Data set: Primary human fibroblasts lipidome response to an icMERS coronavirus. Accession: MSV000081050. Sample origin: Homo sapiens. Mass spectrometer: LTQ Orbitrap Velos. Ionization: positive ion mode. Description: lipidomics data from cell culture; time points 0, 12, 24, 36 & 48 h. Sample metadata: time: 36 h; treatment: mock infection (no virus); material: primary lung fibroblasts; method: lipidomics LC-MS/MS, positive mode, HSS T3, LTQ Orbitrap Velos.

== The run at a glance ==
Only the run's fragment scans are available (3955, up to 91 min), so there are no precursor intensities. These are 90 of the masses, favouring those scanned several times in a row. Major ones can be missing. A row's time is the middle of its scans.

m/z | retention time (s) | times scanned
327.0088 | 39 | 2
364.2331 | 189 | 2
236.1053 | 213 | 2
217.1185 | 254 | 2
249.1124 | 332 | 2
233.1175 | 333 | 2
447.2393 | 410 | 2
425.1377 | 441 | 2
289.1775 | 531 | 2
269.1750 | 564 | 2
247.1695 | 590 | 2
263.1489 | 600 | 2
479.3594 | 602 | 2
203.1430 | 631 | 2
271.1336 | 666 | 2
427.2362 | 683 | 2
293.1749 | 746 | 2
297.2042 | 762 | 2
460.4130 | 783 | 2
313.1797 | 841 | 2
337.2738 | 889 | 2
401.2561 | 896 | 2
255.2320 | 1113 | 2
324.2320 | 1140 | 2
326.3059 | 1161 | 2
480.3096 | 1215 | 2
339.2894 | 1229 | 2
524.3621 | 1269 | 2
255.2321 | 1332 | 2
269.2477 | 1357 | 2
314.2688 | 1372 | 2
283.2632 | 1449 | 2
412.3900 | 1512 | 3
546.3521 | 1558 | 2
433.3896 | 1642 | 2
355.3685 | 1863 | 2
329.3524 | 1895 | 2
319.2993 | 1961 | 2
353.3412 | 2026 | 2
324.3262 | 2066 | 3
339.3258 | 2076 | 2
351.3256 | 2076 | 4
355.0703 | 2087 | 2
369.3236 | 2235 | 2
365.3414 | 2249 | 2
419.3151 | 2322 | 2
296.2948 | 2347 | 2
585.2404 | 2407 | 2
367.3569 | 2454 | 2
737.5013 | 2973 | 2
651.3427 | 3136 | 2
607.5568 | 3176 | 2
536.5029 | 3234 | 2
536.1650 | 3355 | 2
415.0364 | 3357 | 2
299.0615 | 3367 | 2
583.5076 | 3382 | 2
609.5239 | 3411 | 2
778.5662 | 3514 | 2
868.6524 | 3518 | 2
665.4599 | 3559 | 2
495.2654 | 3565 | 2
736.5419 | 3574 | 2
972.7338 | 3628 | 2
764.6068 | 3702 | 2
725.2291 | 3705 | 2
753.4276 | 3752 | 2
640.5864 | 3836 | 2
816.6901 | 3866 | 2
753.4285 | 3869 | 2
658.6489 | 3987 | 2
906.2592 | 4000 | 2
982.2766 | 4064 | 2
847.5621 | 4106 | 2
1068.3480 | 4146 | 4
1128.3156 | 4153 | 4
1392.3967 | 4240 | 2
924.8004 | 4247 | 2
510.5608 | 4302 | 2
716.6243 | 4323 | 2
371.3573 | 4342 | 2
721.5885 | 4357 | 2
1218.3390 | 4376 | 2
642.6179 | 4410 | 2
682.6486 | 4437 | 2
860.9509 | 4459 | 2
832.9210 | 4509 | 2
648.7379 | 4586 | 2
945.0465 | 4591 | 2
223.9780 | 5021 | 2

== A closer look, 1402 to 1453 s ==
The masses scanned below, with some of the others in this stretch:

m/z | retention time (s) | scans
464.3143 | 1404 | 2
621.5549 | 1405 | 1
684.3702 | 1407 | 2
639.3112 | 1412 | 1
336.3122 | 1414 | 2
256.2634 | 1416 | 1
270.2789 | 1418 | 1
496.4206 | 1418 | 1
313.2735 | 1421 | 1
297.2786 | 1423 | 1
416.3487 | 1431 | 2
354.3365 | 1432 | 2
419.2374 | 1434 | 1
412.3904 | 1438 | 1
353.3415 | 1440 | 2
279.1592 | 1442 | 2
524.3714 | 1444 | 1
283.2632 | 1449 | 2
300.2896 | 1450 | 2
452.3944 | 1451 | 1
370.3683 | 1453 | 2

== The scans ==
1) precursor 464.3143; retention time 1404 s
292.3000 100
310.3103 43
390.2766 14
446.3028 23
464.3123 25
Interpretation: Lipid LPE O-18:2 (C23H46NO6P, [M+H]+); chains and positions are not fixed.

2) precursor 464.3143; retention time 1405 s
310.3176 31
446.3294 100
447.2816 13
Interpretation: The ion is C23H47NO6P+. This scan alone may not settle the call. Some main peaks are unassigned, so the spectrum may be mixed.

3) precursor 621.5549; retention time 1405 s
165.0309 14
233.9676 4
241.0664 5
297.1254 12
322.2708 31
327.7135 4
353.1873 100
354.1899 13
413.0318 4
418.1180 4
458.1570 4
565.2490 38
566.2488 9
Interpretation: Best ion formula, uncertain: C36H74N2NaO4+. This ion alone may not settle the call.

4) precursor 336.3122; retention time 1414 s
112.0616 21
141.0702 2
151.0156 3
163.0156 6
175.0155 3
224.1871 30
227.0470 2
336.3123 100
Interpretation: C19H38N5+; most likely C19H37N5 as [M+H]+. No structure assigned.
Chance of each structure for C19H37N5 [M+H]+: CC(C)(C)CC(C)(C)Nc1ncnc(NC(C)(C)CC(C)(C)C)n1, p=0.39; 2-N,4-N-bis(2-ethylhexyl)-1,3,5-triazine-2,4-diamine, CCCCC(CC)CNc1ncnc(NCC(CC)CCCC)n1, p=0.06; CCC(C)(C)C(C)(C)Nc1ncnc(NC(C)(C)C(C)(C)CC)n1, p=0.05; something else, p=0.50

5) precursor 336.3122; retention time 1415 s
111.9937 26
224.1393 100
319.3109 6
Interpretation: The ion is C19H38N5+. This scan alone may not settle the call. Some main peaks are unassigned, so the spectrum may be mixed.

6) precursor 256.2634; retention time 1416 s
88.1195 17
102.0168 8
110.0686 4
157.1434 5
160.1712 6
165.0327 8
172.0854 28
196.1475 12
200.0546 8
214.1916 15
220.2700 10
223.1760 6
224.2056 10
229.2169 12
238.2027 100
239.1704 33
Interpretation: Best ion formula, uncertain: C16H34NO+.

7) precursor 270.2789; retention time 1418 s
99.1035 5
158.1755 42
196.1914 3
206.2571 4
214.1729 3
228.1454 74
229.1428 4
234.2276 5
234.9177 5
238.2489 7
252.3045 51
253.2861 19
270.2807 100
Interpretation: Best ion formula, uncertain: C17H36NO+. This scan alone may not settle the call. Some main peaks are unassigned, so the spectrum may be mixed.

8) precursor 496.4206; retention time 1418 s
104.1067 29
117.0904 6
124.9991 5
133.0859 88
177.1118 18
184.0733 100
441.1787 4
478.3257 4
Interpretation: Low-mass fragments fit 133.0859 C6H13O3+, 104.1067 C5H14NO+. Possible markers: 133.0859 (polyethylene glycol unit), 104.1067 (choline). Formula: undetermined. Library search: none.

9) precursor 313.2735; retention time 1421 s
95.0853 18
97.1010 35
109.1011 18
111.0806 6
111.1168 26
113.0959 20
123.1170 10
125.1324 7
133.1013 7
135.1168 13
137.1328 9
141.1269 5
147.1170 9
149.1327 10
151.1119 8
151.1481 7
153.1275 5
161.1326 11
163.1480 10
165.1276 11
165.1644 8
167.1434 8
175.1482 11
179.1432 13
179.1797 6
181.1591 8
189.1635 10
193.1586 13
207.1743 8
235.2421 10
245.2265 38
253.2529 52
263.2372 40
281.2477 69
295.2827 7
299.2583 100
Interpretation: Precursor loses CH4O to 281.2477, C2H4O2 to 253.2529. C19H37O3+; most likely C19H36O3 as [M+H]+. No structure assigned.

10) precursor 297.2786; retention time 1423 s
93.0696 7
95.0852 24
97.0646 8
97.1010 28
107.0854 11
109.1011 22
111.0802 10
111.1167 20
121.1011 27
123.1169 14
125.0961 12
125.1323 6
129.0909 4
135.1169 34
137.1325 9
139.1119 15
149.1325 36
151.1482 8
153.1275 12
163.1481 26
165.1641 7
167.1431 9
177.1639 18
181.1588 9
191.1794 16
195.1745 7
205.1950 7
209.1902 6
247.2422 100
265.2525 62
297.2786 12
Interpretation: Precursor loses CH4O to 265.2525. C19H37O2+; most likely C19H36O2 as [M+H]+. No structure assigned. Likely class: Fatty Acyls.

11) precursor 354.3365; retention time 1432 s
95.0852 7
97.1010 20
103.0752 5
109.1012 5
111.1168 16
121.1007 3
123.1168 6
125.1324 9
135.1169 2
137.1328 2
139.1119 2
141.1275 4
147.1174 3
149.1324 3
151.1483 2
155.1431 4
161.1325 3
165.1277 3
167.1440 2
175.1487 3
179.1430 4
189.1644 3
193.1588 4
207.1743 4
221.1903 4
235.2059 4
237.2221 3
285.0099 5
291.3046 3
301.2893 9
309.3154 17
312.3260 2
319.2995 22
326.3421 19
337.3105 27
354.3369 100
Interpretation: The ion is C22H44NO2+.

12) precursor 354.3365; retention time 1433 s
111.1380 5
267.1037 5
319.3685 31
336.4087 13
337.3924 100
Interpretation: Best ion formula, uncertain: C22H44NO2+. Some main peaks are unassigned, so the spectrum may be mixed.

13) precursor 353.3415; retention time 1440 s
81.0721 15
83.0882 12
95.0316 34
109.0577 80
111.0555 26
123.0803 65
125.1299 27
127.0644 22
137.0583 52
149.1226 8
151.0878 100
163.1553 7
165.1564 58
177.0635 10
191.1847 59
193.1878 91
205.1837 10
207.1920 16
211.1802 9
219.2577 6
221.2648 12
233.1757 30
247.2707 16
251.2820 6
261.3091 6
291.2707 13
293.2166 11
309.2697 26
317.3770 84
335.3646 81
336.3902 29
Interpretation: The ion is C23H45O2+. This scan alone may not settle the call. Some main peaks are unassigned, so the spectrum may be mixed.

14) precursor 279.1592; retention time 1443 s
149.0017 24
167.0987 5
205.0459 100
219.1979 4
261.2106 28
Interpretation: The ion is C16H23O4+. This scan alone may not settle the call. Some main peaks are unassigned, so the spectrum may be mixed.

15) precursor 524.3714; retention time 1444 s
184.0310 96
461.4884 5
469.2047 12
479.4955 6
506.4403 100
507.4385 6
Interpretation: Best ion formula, uncertain: C26H55NO7P+. Some main peaks are unassigned, so the spectrum may be mixed.

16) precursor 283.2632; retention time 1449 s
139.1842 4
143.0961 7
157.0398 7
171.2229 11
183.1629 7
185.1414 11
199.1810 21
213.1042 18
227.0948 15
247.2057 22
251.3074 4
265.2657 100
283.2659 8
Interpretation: The ion is C18H35O2+. This scan alone may not settle the call. Some main peaks are unassigned, so the spectrum may be mixed.

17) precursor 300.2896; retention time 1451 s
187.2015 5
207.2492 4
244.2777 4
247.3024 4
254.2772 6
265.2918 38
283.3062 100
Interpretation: The ion is C18H38NO2+. Some main peaks are unassigned, so the spectrum may be mixed.

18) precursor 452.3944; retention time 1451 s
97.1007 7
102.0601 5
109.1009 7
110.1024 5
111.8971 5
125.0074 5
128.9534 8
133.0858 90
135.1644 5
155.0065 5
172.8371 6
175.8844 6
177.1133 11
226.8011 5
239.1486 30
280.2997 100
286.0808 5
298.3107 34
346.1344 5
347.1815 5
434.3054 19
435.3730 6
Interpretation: Best ion formula, uncertain: C24H54NO6+. This spectrum alone may not be enough to confirm it.

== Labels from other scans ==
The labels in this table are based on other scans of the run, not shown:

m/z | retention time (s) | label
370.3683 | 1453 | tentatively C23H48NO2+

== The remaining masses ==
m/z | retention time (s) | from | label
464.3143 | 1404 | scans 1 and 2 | LPE O-18:2, C23H46NO6P [M+H]+
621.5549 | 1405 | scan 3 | tentatively C36H74N2NaO4+
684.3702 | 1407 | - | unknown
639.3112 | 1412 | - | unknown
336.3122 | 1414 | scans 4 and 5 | probably C19H37N5 [M+H]+
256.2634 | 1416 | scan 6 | tentatively C16H34NO+
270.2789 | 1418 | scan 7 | tentatively C17H36NO+ (the spectrum may be mixed)
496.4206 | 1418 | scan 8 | unknown
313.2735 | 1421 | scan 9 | probably C19H36O3 [M+H]+
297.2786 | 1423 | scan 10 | probably C19H36O2 [M+H]+
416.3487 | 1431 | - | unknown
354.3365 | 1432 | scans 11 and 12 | C22H44NO2+
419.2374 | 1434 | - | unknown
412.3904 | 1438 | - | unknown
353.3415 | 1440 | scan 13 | probably C23H45O2+ (the spectrum may be mixed)
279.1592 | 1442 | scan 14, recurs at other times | probably C16H23O4+ (the spectrum may be mixed) (perhaps background, or a peak's tail)
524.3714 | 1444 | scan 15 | tentatively C26H55NO7P+ (the spectrum may be mixed)
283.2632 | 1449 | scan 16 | probably C18H35O2+ (the spectrum may be mixed)
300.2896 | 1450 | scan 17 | probably C18H38NO2+ (the spectrum may be mixed)
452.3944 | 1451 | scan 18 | tentatively C24H54NO6+